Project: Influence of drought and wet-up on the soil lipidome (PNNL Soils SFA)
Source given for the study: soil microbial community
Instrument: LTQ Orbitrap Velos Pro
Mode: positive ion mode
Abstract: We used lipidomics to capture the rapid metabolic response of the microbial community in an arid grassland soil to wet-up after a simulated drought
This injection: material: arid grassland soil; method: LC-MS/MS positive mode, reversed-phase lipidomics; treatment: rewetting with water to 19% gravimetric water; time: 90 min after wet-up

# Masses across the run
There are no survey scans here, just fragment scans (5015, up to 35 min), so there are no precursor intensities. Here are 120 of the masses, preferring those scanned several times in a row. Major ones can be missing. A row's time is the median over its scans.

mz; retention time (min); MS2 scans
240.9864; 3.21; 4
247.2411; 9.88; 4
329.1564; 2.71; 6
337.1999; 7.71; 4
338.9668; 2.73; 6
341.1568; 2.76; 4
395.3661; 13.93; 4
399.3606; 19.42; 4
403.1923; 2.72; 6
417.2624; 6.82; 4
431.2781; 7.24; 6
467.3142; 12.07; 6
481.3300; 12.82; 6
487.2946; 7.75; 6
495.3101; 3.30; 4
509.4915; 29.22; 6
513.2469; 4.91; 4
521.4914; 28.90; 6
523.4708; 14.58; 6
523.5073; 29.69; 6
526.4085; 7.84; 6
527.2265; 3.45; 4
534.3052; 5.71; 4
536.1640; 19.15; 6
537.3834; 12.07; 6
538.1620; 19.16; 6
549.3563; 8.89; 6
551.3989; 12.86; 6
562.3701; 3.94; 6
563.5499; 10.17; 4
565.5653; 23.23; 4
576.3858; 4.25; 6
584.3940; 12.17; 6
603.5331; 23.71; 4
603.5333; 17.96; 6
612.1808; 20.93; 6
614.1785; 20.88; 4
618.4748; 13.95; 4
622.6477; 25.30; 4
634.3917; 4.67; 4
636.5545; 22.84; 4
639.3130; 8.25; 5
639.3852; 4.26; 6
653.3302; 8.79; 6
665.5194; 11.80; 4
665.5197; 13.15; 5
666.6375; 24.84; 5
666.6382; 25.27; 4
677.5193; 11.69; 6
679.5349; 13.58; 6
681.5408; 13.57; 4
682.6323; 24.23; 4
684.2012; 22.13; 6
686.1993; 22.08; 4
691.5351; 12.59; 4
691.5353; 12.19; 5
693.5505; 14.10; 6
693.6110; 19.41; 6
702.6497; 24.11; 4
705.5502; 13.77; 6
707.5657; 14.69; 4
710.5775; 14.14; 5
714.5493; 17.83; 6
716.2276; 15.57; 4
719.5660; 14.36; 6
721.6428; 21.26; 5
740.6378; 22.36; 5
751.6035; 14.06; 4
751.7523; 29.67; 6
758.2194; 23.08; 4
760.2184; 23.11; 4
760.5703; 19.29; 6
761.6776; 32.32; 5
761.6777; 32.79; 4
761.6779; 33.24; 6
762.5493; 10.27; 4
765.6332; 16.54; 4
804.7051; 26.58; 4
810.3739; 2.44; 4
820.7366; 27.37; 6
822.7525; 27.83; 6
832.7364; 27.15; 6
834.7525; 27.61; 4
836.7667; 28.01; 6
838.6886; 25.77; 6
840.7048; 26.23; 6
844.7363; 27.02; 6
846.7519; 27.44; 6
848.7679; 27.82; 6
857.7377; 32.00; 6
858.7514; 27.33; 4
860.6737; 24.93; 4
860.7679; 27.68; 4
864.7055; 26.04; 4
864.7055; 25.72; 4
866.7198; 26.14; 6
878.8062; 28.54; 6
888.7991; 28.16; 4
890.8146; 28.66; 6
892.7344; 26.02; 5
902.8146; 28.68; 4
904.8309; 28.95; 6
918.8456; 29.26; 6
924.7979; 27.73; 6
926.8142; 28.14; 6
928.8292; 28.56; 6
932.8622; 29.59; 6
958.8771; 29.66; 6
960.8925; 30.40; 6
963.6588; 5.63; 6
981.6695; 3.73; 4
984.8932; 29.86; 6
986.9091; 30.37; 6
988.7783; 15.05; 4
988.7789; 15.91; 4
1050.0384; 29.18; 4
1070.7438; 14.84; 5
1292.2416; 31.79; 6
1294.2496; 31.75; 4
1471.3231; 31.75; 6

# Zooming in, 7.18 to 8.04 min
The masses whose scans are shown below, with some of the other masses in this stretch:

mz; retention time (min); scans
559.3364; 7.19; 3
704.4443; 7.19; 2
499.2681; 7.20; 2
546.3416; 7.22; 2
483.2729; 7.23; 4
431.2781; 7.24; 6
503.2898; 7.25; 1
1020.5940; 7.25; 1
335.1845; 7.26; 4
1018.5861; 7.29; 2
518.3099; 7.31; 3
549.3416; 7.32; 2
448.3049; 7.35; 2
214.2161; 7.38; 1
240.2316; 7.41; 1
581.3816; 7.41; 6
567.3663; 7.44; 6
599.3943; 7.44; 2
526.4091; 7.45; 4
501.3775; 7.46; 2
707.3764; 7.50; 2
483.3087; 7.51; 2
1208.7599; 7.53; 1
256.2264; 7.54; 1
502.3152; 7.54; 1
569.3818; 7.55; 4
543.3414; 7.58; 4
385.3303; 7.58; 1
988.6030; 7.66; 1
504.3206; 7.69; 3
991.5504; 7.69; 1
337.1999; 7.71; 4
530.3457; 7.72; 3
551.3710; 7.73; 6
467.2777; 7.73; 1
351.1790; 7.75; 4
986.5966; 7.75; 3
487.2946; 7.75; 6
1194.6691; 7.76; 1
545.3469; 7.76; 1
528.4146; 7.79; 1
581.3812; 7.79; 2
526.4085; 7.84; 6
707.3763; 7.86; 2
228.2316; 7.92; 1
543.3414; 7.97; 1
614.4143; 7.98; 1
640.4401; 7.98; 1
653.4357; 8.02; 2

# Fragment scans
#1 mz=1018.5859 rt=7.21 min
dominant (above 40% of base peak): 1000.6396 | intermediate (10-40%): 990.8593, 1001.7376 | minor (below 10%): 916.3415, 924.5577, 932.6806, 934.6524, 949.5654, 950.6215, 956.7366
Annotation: Ion formula probably C58H84NO14+. Another ion of the same compound would help confirm this.

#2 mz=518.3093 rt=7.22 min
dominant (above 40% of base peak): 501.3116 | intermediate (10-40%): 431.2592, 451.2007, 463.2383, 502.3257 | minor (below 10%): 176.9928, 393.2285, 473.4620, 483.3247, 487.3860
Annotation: Ion formula probably C29H44NO7+. Another ion of the same compound would help confirm this.

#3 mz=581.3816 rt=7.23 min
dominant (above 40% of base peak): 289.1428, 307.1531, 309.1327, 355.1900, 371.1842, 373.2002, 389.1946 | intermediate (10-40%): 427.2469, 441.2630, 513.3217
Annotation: Ion formula probably C36H53O6+.
Assigned peaks:
513.3217 C31H45O6+ loss of C5H8
441.2630 C27H37O5+ loss of C9H16O
427.2469 C26H35O5+ loss of C10H18O
389.1946 C22H29O6+ loss of C14H24
373.2002 C22H29O5+
371.1842 C22H27O5+
355.1900 C22H27O4+
309.1327 C16H21O6+
307.1531 C17H23O5+
289.1428 C17H21O4+

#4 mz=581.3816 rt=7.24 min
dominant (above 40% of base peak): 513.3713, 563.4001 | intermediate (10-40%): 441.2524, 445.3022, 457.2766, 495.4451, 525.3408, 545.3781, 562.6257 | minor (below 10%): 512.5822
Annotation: Ion formula probably C36H53O6+. This scan alone may not settle the call. Much of the strong signal is not assigned to this ion.

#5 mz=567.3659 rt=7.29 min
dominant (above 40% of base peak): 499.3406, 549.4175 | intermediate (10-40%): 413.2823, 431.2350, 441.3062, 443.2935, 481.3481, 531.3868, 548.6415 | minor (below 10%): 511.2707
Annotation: The ion is C35H51O6+. This scan alone may not settle the call. Much of the strong signal is not assigned to this ion.

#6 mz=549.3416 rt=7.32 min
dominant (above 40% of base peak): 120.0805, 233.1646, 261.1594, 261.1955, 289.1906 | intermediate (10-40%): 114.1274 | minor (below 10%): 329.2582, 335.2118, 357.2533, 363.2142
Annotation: C32H45N4O4+; most likely C32H44N4O4 as [M+H]+. No structure assigned. Class: Carboxylic acids and derivatives.
Assigned peaks:
329.2582 C21H33N2O+
289.1906 C17H25N2O2+
261.1955 C16H25N2O+
261.1594 C15H21N2O2+
233.1646 C14H21N2O+
120.0805 C8H10N+
114.1274 C7H16N+

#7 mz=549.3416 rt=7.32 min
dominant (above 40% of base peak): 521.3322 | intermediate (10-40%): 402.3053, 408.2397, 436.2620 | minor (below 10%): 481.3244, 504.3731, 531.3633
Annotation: The ion is C32H45N4O4+. This scan alone may not settle the call.

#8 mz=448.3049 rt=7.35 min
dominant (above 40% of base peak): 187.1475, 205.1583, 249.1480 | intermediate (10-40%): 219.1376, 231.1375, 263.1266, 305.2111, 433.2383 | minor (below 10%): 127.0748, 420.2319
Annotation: Ion formula probably C26H42NO5+.
Assigned peaks:
305.2111 C19H29O3+ loss of C7H13NO2
263.1266 C15H19O4+ loss of C11H23NO
249.1480 C15H21O3+ loss of C11H21NO2
231.1375 C15H19O2+
219.1376 C14H19O2+
205.1583 C14H21O+
187.1475 C14H19+
127.0748 C7H11O2+

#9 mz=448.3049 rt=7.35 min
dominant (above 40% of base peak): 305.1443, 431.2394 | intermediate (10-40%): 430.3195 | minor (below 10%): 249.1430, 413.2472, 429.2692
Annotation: The ion is C26H42NO5+. This scan alone may not settle the call. Much of the strong signal is not assigned to this ion.

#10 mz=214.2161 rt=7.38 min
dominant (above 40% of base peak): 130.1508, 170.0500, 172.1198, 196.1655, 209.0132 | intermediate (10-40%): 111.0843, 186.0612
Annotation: Ion formula probably C13H28NO+. This scan alone may not settle the call. Much of the strong signal is not assigned to this ion.

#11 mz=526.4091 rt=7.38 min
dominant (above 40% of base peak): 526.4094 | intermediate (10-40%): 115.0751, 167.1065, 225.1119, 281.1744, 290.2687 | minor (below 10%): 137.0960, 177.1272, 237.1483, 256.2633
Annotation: Ion formula probably C30H56NO6+. This scan alone may not settle the call.
Assigned peaks:
526.4094 C30H56NO6+ (precursor)
290.2687 C16H36NO3+
281.1744 C16H25O4+
256.2633 C16H34NO+
237.1483 C14H21O3+
225.1119 C12H17O4+
177.1272 C12H17O+
167.1065 C10H15O2+
137.0960 C9H13O+
115.0751 C6H11O2+

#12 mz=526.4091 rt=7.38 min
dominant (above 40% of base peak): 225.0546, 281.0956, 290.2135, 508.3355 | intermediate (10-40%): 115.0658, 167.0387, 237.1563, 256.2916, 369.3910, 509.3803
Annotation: Ion formula probably C30H56NO6+.

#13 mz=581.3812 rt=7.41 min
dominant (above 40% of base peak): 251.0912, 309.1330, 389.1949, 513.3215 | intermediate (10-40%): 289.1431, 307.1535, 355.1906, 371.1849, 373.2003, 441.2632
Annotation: Ion formula probably C36H53O6+.
Assigned peaks:
513.3215 C31H45O6+ loss of C5H8
441.2632 C27H37O5+ loss of C9H16O
389.1949 C22H29O6+ loss of C14H24
373.2003 C22H29O5+
371.1849 C22H27O5+
355.1906 C22H27O4+
309.1330 C16H21O6+
307.1535 C17H23O5+
289.1431 C17H21O4+
251.0912 C13H15O5+

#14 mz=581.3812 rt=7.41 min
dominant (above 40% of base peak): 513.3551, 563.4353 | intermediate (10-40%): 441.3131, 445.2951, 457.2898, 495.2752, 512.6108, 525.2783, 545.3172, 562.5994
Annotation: Ion formula probably C36H53O6+. This scan alone may not settle the call. Much of the strong signal is not assigned to this ion.

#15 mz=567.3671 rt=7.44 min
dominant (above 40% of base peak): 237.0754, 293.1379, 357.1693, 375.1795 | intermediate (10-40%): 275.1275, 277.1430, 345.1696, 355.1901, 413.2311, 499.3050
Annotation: C35H51O6+; most likely C35H50O6 as [M+H]+. No structure assigned.
Assigned peaks:
499.3050 C30H43O6+ loss of C5H8
413.2311 C25H33O5+ loss of C10H18O
375.1795 C21H27O6+ loss of C14H24
357.1693 C21H25O5+
355.1901 C22H27O4+
345.1696 C20H25O5+
293.1379 C16H21O5+
277.1430 C16H21O4+
275.1275 C16H19O4+
237.0754 C12H13O5+

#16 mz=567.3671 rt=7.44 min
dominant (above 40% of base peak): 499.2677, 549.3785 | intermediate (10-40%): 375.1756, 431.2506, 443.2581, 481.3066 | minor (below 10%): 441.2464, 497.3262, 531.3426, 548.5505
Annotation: The ion is C35H51O6+. This scan alone may not settle the call. Much of the strong signal is not assigned to this ion.

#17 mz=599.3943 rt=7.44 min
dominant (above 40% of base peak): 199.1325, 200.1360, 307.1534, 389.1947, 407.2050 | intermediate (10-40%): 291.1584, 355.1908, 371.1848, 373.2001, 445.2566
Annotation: Ion formula probably C36H55O7+.
Assigned peaks:
445.2566 C26H37O6+ loss of C10H18O
407.2050 C22H31O7+ loss of C14H24
389.1947 C22H29O6+
373.2001 C22H29O5+
371.1848 C22H27O5+
355.1908 C22H27O4+
307.1534 C17H23O5+
291.1584 C17H23O4+
199.1325 C11H19O3+

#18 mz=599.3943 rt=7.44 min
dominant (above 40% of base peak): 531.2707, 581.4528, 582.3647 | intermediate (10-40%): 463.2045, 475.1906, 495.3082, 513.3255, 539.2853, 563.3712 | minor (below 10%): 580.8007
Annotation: Ion formula probably C36H55O7+. This scan alone may not settle the call. Much of the strong signal is not assigned to this ion.

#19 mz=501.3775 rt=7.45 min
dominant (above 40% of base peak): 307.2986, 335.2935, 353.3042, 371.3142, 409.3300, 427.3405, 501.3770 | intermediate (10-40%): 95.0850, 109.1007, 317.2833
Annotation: Ion C28H53O7+; neutral C28H52O7, RDBE 3; structure open.
Assigned peaks:
501.3770 C28H53O7+ (precursor)
427.3405 C25H47O5+ loss of C3H6O2
409.3300 C25H45O4+ loss of C3H8O3
371.3142 C22H43O4+ loss of C6H10O3
353.3042 C22H41O3+ loss of C6H12O4
335.2935 C22H39O2+ loss of C6H14O5
307.2986 C21H39O+ loss of C7H14O6
109.1007 C8H13+
95.0850 C7H11+

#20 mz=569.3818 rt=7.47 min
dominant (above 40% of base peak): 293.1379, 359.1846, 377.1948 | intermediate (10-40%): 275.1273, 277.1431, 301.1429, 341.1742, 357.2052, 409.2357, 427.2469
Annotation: C35H53O6+; most likely C35H52O6 as [M+H]+. No structure assigned.
Assigned peaks:
427.2469 C26H35O5+ loss of C9H18O
409.2357 C26H33O4+ loss of C9H20O2
377.1948 C21H29O6+ loss of C14H24
359.1846 C21H27O5+
357.2052 C22H29O4+
341.1742 C21H25O4+
301.1429 C18H21O4+
293.1379 C16H21O5+
277.1431 C16H21O4+
275.1273 C16H19O4+

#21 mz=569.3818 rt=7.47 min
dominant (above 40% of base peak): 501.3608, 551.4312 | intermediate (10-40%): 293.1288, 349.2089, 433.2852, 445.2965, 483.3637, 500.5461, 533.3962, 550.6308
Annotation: The ion is C35H53O6+. This scan alone may not settle the call. Much of the strong signal is not assigned to this ion.

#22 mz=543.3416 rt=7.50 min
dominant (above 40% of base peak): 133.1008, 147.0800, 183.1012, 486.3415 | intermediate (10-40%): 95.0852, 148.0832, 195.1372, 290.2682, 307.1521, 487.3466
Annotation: Ion formula probably C31H47N2O6+. This scan alone may not settle the call.
Assigned peaks:
307.1521 C17H23O5+
290.2682 C16H36NO3+
195.1372 C12H19O2+
183.1012 C10H15O3+
147.0800 C10H11O+
133.1008 C10H13+
95.0852 C7H11+

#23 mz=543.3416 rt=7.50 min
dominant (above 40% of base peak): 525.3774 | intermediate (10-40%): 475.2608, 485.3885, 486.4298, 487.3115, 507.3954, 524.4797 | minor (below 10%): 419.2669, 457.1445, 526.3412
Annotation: Ion formula probably C31H47N2O6+. This scan alone may not settle the call. Much of the strong signal is not assigned to this ion.

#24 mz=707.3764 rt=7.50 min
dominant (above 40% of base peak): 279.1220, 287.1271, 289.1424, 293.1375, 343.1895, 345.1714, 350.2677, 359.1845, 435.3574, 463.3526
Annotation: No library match. No formula scored well.

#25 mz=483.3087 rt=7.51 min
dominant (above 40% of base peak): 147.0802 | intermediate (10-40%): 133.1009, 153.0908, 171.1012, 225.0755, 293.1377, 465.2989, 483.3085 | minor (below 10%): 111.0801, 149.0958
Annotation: The ion is C30H43O5+.
Assigned peaks:
483.3085 C30H43O5+ (precursor)
465.2989 C30H41O4+ loss of H2O
293.1377 C16H21O5+ loss of C14H22
225.0755 C11H13O5+
171.1012 C9H15O3+
153.0908 C9H13O2+
149.0958 C10H13O+
147.0802 C10H11O+
133.1009 C10H13+
111.0801 C7H11O+

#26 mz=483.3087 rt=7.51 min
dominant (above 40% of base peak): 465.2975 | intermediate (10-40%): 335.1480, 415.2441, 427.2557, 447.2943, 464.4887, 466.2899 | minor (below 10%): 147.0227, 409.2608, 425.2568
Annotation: The ion is C30H43O5+. This scan alone may not settle the call.

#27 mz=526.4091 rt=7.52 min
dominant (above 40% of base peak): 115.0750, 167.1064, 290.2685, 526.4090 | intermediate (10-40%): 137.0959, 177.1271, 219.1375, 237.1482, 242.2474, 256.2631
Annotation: Ion formula probably C30H56NO6+.
Assigned peaks:
526.4090 C30H56NO6+ (precursor)
290.2685 C16H36NO3+
256.2631 C16H34NO+
242.2474 C15H32NO+
237.1482 C14H21O3+
219.1375 C14H19O2+
177.1271 C12H17O+
167.1064 C10H15O2+
137.0959 C9H13O+
115.0750 C6H11O2+

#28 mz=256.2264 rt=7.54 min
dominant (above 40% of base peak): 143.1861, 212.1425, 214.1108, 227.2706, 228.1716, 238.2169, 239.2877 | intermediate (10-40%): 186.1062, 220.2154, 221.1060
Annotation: Ion formula probably C15H30NO2+. Much of the strong signal is not assigned to this ion.

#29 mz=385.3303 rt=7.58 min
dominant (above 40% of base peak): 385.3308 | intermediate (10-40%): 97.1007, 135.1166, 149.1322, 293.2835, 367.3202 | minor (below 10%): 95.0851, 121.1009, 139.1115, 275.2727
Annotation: A weak lead: MG 20:1, C23H44O4, [M+H]+.
Assigned peaks:
385.3308 C23H45O4+ (precursor)
367.3202 C23H43O3+ loss of H2O
293.2835 C20H37O+ loss of C3H8O3
275.2727 C20H35+
149.1322 C11H17+
139.1115 C9H15O+
135.1166 C10H15+
121.1009 C9H13+
97.1007 C7H13+
95.0851 C7H11+

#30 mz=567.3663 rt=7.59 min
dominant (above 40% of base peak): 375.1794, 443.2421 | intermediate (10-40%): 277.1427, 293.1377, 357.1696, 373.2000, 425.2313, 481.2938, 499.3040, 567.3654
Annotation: The ion is C35H51O6+.
Assigned peaks:
567.3654 C35H51O6+ (precursor)
499.3040 C30H43O6+ loss of C5H8
481.2938 C30H41O5+ loss of C5H10O
443.2421 C26H35O6+ loss of C9H16
425.2313 C26H33O5+ loss of C9H18O
375.1794 C21H27O6+ loss of C14H24
373.2000 C22H29O5+ loss of C13H22O
357.1696 C21H25O5+
293.1377 C16H21O5+
277.1427 C16H21O4+

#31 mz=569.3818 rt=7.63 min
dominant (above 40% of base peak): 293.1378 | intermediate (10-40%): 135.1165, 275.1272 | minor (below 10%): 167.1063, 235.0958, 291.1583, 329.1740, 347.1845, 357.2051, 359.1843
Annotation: C35H53O6+; most likely C35H52O6 as [M+H]+. No structure assigned.
Assigned peaks:
359.1843 C21H27O5+
357.2051 C22H29O4+
347.1845 C20H27O5+
329.1740 C20H25O4+
293.1378 C16H21O5+
291.1583 C17H23O4+
275.1272 C16H19O4+
235.0958 C13H15O4+
167.1063 C10H15O2+
135.1165 C10H15+

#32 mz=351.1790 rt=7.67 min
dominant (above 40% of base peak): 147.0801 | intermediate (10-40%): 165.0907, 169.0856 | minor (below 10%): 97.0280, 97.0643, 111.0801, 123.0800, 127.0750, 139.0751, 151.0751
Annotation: The ion is C19H27O6+.
Assigned peaks:
169.0856 C9H13O3+ loss of C10H14O3
165.0907 C10H13O2+ loss of C9H14O4
151.0751 C9H11O2+
147.0801 C10H11O+
139.0751 C8H11O2+
127.0750 C7H11O2+
123.0800 C8H11O+
111.0801 C7H11O+
97.0643 C6H9O+
97.0280 C5H5O2+

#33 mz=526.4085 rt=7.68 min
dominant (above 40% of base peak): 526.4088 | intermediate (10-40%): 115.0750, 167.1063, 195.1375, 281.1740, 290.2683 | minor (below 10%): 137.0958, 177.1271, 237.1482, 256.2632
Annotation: Ion formula probably C30H56NO6+.
Assigned peaks:
526.4088 C30H56NO6+ (precursor)
290.2683 C16H36NO3+
281.1740 C16H25O4+
256.2632 C16H34NO+
237.1482 C14H21O3+
195.1375 C12H19O2+
177.1271 C12H17O+
167.1063 C10H15O2+
137.0958 C9H13O+
115.0750 C6H11O2+

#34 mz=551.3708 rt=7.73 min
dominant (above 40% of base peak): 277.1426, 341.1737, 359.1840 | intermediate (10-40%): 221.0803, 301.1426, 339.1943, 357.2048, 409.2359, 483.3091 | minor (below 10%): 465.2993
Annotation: C35H51O5+; most likely C35H50O5 as [M+H]+. No structure assigned.
Assigned peaks:
483.3091 C30H43O5+ loss of C5H8
465.2993 C30H41O4+ loss of C5H10O
409.2359 C26H33O4+ loss of C9H18O
359.1840 C21H27O5+ loss of C14H24
357.2048 C22H29O4+ loss of C13H22O
341.1737 C21H25O4+
339.1943 C22H27O3+
301.1426 C18H21O4+
277.1426 C16H21O4+
221.0803 C12H13O4+

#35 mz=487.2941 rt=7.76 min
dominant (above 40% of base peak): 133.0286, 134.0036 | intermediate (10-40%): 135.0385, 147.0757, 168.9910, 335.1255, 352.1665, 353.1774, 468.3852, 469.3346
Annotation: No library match. No formula scored well. Small ions: 147.0757 C5H11N2O3+.

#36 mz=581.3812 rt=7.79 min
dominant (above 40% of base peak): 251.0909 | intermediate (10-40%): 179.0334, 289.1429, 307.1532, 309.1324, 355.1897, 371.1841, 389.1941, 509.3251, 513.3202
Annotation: Ion formula probably C36H53O6+.
Assigned peaks:
513.3202 C31H45O6+ loss of C5H8
509.3251 C32H45O5+ loss of C4H8O
389.1941 C22H29O6+ loss of C14H24
371.1841 C22H27O5+
355.1897 C22H27O4+
309.1324 C16H21O6+
307.1532 C17H23O5+
289.1429 C17H21O4+
251.0909 C13H15O5+
179.0334 C9H7O4+

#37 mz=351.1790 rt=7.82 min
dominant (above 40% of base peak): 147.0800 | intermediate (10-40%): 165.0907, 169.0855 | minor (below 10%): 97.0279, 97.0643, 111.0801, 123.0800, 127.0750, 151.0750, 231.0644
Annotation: The ion is C19H27O6+.
Assigned peaks:
169.0855 C9H13O3+ loss of C10H14O3
165.0907 C10H13O2+ loss of C9H14O4
151.0750 C9H11O2+
147.0800 C10H11O+
127.0750 C7H11O2+
123.0800 C8H11O+
111.0801 C7H11O+
97.0643 C6H9O+
97.0279 C5H5O2+

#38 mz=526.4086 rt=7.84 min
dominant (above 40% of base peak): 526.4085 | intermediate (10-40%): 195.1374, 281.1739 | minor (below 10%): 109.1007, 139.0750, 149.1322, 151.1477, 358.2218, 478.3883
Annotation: Ion formula probably C30H56NO6+.
Assigned peaks:
526.4085 C30H56NO6+ (precursor)
478.3883 C29H52NO4+ loss of CH4O2
358.2218 C18H32NO6+ loss of C12H24
281.1739 C16H25O4+
195.1374 C12H19O2+
151.1477 C11H19+

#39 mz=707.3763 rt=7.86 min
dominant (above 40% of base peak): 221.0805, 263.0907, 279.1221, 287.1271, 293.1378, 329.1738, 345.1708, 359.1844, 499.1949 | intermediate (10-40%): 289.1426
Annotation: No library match. Formula candidates: C41H55O10+, score 0.79. Top candidate: [M+H]+ of C41H54O10. Assuming C41H55O10+: assigned product ions: 499.1949 C27H31O9+, 359.1844 C21H27O5+, 329.1738 C20H25O4+, 293.1378 C16H21O5+, 289.1426 C17H21O4+, 287.1271 C17H19O4+, 279.1221 C15H19O5+, 263.0907 C14H15O5+, 221.0805 C12H13O4+.

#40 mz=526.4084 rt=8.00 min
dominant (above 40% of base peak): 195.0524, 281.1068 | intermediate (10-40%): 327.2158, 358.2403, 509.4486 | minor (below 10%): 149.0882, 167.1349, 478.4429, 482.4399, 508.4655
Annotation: The ion is C30H56NO6+. This scan alone may not settle the call.

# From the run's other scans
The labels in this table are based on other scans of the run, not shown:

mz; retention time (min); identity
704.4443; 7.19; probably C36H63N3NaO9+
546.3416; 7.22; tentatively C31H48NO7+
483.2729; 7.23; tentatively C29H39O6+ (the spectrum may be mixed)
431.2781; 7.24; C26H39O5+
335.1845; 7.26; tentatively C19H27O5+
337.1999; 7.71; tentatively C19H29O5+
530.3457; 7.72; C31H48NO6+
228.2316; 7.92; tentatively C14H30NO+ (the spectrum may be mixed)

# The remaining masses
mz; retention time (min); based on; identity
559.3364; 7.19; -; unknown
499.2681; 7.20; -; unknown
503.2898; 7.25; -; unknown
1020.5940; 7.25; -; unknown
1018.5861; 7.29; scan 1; tentatively C58H84NO14+
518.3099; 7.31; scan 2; tentatively C29H44NO7+
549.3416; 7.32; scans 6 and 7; probably C32H44N4O4 [M+H]+
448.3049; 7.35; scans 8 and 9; tentatively C26H42NO5+
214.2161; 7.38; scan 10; tentatively C13H28NO+ (the spectrum may be mixed)
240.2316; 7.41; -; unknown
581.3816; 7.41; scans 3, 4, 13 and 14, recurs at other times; tentatively C36H53O6+ (perhaps background, or a peak's tail)
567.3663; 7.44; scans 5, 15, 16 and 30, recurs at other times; probably C35H50O6 [M+H]+ (perhaps background, or a peak's tail)
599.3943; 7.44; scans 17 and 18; tentatively C36H55O7+
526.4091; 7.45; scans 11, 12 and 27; tentatively C30H56NO6+
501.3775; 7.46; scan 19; C28H53O7+
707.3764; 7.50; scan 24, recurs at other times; unknown (perhaps background, or a peak's tail)
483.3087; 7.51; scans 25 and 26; C30H43O5+
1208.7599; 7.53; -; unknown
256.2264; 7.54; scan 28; tentatively C15H30NO2+ (the spectrum may be mixed)
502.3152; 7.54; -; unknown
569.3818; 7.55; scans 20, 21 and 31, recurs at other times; probably C35H52O6 [M+H]+ (perhaps background, or a peak's tail)
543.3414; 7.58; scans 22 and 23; tentatively C31H47N2O6+
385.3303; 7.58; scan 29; tentatively MG 20:1, C23H44O4 [M+H]+
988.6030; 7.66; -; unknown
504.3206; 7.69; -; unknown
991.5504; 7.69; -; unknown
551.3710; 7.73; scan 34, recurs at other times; probably C35H50O5 [M+H]+ (perhaps background, or a peak's tail)
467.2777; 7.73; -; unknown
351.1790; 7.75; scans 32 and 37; C19H27O6+
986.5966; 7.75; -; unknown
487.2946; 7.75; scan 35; unknown
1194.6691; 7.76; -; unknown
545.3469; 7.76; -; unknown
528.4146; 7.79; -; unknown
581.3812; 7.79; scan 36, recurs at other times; tentatively C36H53O6+ (perhaps background, or a peak's tail)
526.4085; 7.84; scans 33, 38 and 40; tentatively C30H56NO6+
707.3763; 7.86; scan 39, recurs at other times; unknown (perhaps background, or a peak's tail)
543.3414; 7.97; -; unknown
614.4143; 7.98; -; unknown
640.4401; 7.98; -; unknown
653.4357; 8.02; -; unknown